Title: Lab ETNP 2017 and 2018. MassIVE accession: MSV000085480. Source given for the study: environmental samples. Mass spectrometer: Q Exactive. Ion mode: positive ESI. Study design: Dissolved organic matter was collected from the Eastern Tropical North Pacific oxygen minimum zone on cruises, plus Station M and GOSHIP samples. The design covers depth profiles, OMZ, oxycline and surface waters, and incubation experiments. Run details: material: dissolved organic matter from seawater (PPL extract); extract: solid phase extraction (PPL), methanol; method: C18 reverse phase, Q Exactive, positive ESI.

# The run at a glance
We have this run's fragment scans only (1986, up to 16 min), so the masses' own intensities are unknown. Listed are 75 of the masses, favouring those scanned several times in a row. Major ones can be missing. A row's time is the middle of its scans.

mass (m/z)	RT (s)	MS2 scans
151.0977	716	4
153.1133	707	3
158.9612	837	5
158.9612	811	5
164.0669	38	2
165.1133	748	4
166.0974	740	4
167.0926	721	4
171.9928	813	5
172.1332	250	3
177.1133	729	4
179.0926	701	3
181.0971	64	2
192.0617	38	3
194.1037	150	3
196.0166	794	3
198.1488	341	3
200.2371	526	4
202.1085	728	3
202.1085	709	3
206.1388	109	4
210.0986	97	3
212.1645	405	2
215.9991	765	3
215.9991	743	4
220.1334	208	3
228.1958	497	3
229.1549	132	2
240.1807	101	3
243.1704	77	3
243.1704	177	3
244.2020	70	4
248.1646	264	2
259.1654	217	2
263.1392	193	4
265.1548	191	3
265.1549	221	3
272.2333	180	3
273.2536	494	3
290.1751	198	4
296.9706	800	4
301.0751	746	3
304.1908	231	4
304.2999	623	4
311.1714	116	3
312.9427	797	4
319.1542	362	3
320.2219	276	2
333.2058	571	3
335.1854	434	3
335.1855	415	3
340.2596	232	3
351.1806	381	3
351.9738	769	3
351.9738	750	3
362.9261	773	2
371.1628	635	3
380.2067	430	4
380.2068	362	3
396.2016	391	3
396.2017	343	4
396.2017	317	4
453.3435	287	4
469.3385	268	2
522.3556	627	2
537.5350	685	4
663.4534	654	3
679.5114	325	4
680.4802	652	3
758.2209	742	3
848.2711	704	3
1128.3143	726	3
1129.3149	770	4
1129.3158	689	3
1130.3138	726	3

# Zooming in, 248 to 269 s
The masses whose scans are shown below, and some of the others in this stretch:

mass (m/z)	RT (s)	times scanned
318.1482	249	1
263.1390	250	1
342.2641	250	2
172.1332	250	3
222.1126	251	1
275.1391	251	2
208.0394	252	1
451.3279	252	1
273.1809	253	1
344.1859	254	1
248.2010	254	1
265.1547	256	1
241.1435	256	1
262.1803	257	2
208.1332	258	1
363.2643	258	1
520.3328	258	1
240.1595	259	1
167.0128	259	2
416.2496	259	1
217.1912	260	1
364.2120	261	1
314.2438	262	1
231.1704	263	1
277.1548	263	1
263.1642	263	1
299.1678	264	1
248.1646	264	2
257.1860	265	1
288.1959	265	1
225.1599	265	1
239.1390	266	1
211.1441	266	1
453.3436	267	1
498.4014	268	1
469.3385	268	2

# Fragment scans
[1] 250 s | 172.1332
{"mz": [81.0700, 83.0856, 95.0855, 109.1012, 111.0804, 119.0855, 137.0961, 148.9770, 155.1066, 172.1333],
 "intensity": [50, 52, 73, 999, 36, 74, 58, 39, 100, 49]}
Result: Likely formula C9H14O2 ([M+NH4]+, ion C9H18NO2+). Confidence 0.83.
Fragment ions: m/z 172.1333 C9H18NO2+ precursor; m/z 155.1066 C9H15O2+ (NH3 lost); m/z 137.0961 C9H13O+ (H2O + NH3 lost); m/z 119.0855 C9H11+ (2 H2O + NH3 lost); m/z 109.1012 C8H13+ (CH5NO2 lost); m/z 95.0855 C7H11+ (C2H7NO2 lost); m/z 83.0856 C6H11+ (C3H7NO2 lost); m/z 81.0700 C6H9+ (C3H9NO2 lost)

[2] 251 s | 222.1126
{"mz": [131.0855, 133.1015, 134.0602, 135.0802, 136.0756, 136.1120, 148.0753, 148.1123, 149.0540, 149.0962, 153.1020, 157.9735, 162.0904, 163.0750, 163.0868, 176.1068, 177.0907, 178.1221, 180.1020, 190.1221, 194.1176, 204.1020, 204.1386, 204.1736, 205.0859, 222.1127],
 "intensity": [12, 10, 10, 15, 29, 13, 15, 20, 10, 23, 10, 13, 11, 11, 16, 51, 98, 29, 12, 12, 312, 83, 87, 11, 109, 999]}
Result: The ion is C12H16NO3+. Confidence 1.00.
Fragment ions: m/z 222.1127 C12H16NO3+ precursor; m/z 205.0859 C12H13O3+ (NH3 lost); m/z 204.1020 C12H14NO2+ (H2O lost); m/z 194.1176 C11H16NO2+ (CO lost); m/z 178.1221 C11H16NO+ (CO2 lost); m/z 177.0907 C11H13O2+ (CH3NO lost); m/z 176.1068 C11H14NO+ (CH2O2 lost); m/z 149.0962 C10H13O+ (C2H3NO2 lost); m/z 148.1123 C10H14N+ (C2H2O3 lost); m/z 148.0753 C9H10NO+ (C3H6O2 lost); m/z 136.1120 C9H14N+ (C3H2O3 lost); m/z 136.0756 C8H10NO+ (C4H6O2 lost); m/z 135.0802 C9H11O+ (C3H5NO2 lost)

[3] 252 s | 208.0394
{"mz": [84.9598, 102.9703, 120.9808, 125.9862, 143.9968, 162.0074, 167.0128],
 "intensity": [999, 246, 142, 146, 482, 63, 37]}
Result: Likely calcium adduct ion: CaC7H10N3O2+. Confidence 0.80.

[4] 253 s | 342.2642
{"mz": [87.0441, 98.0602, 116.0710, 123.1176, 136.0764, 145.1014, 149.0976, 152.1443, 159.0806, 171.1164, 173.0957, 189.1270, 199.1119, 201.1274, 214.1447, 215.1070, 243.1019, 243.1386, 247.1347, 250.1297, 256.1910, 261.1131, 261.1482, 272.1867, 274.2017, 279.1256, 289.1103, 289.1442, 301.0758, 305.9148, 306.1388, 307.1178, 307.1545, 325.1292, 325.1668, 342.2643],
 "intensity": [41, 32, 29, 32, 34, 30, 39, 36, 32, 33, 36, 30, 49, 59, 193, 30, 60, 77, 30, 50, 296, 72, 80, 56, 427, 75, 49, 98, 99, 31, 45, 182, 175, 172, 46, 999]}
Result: Tentative composition C19H36NO4+. A better scan would help confirm this.

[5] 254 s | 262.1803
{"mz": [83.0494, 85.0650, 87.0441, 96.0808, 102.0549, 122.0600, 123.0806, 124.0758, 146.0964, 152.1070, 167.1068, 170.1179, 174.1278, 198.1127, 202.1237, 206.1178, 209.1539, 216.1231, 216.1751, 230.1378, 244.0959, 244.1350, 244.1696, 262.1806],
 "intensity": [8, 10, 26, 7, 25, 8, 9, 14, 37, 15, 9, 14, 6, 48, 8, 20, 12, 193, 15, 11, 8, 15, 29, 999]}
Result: Tentative composition C16H24NO2+.

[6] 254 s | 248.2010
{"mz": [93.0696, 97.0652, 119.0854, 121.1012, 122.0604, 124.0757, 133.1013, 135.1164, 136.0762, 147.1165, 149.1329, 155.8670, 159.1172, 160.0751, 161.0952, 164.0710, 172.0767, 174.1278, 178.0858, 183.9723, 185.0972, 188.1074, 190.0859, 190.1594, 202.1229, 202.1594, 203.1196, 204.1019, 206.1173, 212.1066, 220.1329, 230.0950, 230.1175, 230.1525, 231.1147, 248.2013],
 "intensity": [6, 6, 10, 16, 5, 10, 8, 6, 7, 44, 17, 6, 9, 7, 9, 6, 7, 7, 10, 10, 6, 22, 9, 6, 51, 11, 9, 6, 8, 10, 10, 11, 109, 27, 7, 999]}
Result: Tentative composition C16H26NO+.

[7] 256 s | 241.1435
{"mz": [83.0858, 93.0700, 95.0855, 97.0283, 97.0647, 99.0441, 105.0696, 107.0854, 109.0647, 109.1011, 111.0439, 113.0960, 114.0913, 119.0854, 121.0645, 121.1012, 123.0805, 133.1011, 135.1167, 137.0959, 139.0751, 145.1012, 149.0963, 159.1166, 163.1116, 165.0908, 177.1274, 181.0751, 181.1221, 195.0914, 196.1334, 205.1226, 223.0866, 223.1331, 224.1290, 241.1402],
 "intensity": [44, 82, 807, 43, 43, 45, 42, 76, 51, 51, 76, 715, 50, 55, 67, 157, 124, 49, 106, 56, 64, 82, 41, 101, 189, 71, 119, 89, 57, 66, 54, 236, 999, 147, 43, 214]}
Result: Likely formula C13H20O4 ([M+H]+, ion C13H21O4+). Confidence 0.84.
Fragment ions: m/z 223.1331 C13H19O3+ (H2O lost); m/z 205.1226 C13H17O2+ (2 H2O lost); m/z 181.1221 C11H17O2+ (C2H4O2 lost); m/z 177.1274 C12H17O+ (CH2O2 + H2O lost); m/z 165.0908 C10H13O2+ (C3H8O2 lost); m/z 163.1116 C11H15O+ (C2H6O3 lost); m/z 159.1166 C12H15+; m/z 149.0963 C10H13O+ (C3H8O3 lost); m/z 145.1012 C11H13+; m/z 139.0751 C8H11O2+; m/z 137.0959 C9H13O+; m/z 135.1167 C10H15+; m/z 133.1011 C10H13+; m/z 123.0805 C8H11O+; m/z 121.1012 C9H13+; m/z 121.0645 C8H9O+; m/z 119.0854 C9H11+; m/z 113.0960 C7H13O+; m/z 111.0439 C6H7O2+; m/z 109.1011 C8H13+; m/z 109.0647 C7H9O+; m/z 107.0854 C8H11+; m/z 105.0696 C8H9+; m/z 99.0441 C5H7O2+; m/z 97.0647 C6H9O+; m/z 97.0283 C5H5O2+; m/z 95.0855 C7H11+; m/z 93.0700 C7H9+; m/z 83.0858 C6H11+

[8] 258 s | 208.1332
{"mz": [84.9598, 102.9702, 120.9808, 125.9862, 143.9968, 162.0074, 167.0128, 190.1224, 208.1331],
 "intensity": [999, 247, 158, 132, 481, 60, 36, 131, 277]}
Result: The ion is C12H18NO2+. This ion alone may not settle the call. Some main peaks are unassigned, so the spectrum may be mixed.

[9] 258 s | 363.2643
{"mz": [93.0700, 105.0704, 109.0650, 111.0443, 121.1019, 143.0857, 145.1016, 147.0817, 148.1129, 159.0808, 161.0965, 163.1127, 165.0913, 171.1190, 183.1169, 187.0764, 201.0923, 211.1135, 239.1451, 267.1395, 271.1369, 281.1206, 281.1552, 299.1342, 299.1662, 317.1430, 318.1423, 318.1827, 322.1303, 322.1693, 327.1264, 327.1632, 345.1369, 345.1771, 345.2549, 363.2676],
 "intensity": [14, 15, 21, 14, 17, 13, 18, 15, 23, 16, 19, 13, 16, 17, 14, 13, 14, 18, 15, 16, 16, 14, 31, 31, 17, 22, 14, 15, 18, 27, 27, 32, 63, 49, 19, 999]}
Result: Losses from the precursor: H2O to 345.2549. Fragments with one fitting formula: 165.0913 C10H13O2+, 145.1016 C11H13+, 143.0857 C11H11+, 111.0443 C6H7O2+, 109.0650 C7H9O+, 105.0704 C8H9+, 93.0700 C7H9+. No formula scored well. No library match.

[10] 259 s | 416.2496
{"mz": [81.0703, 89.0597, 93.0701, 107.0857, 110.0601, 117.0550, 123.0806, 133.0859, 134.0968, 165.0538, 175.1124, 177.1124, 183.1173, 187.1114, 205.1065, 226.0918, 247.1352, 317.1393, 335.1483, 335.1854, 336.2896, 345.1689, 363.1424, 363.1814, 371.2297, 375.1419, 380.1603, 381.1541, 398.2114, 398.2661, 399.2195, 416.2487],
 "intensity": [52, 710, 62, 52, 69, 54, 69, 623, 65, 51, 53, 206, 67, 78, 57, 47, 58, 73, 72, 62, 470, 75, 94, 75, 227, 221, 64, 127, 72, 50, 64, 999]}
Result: Likely formula C17H34O10 ([M+NH4]+, ion C17H38NO10+). A better scan would help confirm this. Confidence 0.83.
Fragment ions: m/z 416.2487 C17H38NO10+ precursor; m/z 226.0918 C7H16NO7+; m/z 205.1065 C9H17O5+; m/z 187.1114 C13H15O+; m/z 183.1173 C14H15+; m/z 177.1124 C8H17O4+; m/z 175.1124 C12H15O+; m/z 165.0538 C9H9O3+; m/z 133.0859 C6H13O3+; m/z 123.0806 C8H11O+; m/z 117.0550 C5H9O3+; m/z 107.0857 C8H11+; m/z 93.0701 C7H9+; m/z 89.0597 C4H9O2+; m/z 81.0703 C6H9+
Ranked candidates for C17H34O10 [M+NH4]+: COC(=O)COCCOCCOCCOCCOCCOCCOCCO, p=31%; other, p=69%

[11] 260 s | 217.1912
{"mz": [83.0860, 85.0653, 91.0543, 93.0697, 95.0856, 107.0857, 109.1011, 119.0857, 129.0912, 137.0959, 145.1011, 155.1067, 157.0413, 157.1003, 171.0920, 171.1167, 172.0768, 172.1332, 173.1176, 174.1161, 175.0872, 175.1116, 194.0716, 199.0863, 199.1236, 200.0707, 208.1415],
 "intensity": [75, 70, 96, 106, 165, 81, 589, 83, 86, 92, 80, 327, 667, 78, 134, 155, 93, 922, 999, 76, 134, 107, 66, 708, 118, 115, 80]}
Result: Possibly a dimer of the ion at 109.1011. Losses from the precursor: C2H7N to 172.1332. Fragments with one fitting formula: 172.1332 C9H18NO2+, 129.0912 C7H13O2+, 109.1011 C8H13+, 95.0856 C7H11+, 85.0653 C5H9O+, 83.0860 C6H11+. No formula scored well. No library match.

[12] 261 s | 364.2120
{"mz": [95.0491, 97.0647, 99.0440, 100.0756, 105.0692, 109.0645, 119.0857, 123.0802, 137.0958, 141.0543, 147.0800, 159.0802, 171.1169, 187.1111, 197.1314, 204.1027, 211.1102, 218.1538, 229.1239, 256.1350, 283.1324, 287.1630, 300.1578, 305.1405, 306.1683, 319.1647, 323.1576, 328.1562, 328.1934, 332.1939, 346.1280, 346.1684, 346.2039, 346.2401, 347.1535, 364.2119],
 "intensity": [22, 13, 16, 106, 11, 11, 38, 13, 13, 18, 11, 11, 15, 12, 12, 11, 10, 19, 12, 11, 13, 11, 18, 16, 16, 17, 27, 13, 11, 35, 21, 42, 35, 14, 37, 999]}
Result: Tentative composition C20H30NO5+. A better scan would help confirm this. Confidence 0.83.
Fragment ions: m/z 364.2119 C20H30NO5+ precursor; m/z 283.1324 C18H19O3+; m/z 218.1538 C14H20NO+; m/z 204.1027 C12H14NO2+; m/z 187.1111 C13H15O+; m/z 171.1169 C13H15+; m/z 159.0802 C11H11O+; m/z 147.0800 C10H11O+; m/z 141.0543 C7H9O3+; m/z 137.0958 C9H13O+; m/z 123.0802 C8H11O+; m/z 119.0857 C9H11+; m/z 109.0645 C7H9O+; m/z 105.0692 C8H9+; m/z 100.0756 C5H10NO+; m/z 99.0440 C5H7O2+; m/z 97.0647 C6H9O+; m/z 95.0491 C6H7O+

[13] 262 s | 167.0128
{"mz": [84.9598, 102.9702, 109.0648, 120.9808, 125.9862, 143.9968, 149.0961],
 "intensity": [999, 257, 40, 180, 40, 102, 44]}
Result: Likely inorganic or metal-containing ion. Confidence 0.80.

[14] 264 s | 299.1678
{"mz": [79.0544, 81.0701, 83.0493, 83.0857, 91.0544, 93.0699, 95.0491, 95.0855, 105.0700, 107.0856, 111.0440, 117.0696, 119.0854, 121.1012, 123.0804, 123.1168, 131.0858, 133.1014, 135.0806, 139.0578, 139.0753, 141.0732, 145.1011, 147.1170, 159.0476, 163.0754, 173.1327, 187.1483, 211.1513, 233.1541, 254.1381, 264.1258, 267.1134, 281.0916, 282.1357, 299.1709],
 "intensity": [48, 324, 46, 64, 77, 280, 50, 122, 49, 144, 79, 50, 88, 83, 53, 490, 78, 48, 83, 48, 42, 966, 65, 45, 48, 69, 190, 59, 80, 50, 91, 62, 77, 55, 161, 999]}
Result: Ranked ion formulas (unconfirmed): C16H27O3S+ 0.54. If C16H27O3S+: fragment formulas: 233.1541 C15H21O2+, 211.1513 C13H23S+, 187.1483 C14H19+, 173.1327 C13H17+, 163.0754 C10H11O2+, 159.0476 C7H11O2S+, 147.1170 C11H15+, 145.1011 C11H13+, 141.0732 C8H13S+, 139.0753 C8H11O2+, 139.0578 C8H11S+, 135.0806 C9H11O+, 133.1014 C10H13+, 131.0858 C10H11+, 123.1168 C9H15+, 123.0804 C8H11O+, 121.1012 C9H13+, 119.0854 C9H11+, 117.0696 C9H9+, 111.0440 C6H7O2+, 107.0856 C8H11+, 105.0700 C8H9+, 95.0855 C7H11+, 95.0491 C6H7O+, 93.0699 C7H9+, 91.0544 C7H7+, 83.0857 C6H11+, 83.0493 C5H7O+, 81.0701 C6H9+, 79.0544 C6H7+. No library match.

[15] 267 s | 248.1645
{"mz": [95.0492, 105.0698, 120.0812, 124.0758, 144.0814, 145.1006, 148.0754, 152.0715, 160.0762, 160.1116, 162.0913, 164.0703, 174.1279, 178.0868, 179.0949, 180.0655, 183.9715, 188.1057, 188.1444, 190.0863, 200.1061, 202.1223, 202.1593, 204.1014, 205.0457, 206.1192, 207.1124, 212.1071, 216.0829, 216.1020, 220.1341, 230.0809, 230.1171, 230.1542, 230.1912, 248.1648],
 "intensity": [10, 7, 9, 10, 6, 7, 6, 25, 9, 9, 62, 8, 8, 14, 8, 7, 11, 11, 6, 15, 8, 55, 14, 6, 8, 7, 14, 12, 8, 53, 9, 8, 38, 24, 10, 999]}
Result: Likely formula C15H21NO2 ([M+H]+, ion C15H22NO2+). Confidence 0.84.
Fragment ions: m/z 248.1648 C15H22NO2+ precursor; m/z 230.1542 C15H20NO+ (H2O lost); m/z 220.1341 C13H18NO2+ (C2H4 lost); m/z 204.1014 C12H14NO2+ (C3H8 lost); m/z 202.1593 C14H20N+ (CH2O2 lost); m/z 202.1223 C13H16NO+ (C2H6O lost); m/z 200.1061 C13H14NO+; m/z 190.0863 C11H12NO2+ (C4H10 lost); m/z 188.1444 C13H18N+ (C2H4O2 lost); m/z 179.0949 C10H13NO2+•; m/z 178.0868 C10H12NO2+ (C5H10 lost); m/z 174.1279 C12H16N+ (C3H6O2 lost); m/z 164.0703 C9H10NO2+ (C6H12 lost); m/z 162.0913 C10H12NO+ (C5H10O lost); m/z 160.1116 C11H14N+ (C4H8O2 lost); m/z 160.0762 C10H10NO+ (C5H12O lost); m/z 152.0715 C8H10NO2+ (C7H12 lost); m/z 148.0754 C9H10NO+; m/z 145.1006 C11H13+; m/z 144.0814 C10H10N+; m/z 124.0758 C7H10NO+; m/z 120.0812 C8H10N+; m/z 105.0698 C8H9+; m/z 95.0492 C6H7O+

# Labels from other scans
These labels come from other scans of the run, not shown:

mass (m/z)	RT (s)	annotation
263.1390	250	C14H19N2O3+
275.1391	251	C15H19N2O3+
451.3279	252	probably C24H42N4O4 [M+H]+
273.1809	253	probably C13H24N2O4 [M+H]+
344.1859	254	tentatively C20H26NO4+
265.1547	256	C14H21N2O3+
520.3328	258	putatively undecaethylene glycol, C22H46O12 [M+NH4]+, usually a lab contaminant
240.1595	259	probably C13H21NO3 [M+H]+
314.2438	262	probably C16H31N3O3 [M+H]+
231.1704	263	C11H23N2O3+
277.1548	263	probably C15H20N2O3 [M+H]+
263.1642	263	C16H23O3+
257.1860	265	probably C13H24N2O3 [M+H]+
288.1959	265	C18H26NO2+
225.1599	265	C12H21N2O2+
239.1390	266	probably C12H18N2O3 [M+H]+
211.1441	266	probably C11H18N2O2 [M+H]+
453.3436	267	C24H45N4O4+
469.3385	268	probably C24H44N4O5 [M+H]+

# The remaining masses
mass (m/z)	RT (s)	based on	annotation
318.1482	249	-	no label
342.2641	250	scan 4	tentatively C19H36NO4+
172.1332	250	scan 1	probably C9H14O2 [M+NH4]+
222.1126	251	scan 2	C12H16NO3+
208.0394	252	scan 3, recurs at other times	probably a calcium adduct ion (perhaps background, or a peak's tail)
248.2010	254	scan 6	tentatively C16H26NO+
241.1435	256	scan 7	probably C13H20O4 [M+H]+
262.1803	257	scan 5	tentatively C16H24NO2+
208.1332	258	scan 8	probably C12H18NO2+ (the spectrum may be mixed)
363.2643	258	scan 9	no label
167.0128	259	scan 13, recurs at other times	probably an inorganic or metal-containing ion (perhaps background, or a peak's tail)
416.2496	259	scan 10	probably C17H34O10 [M+NH4]+
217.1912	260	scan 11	no label
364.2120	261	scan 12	tentatively C20H30NO5+
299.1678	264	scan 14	no label
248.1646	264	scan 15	probably C15H21NO2 [M+H]+
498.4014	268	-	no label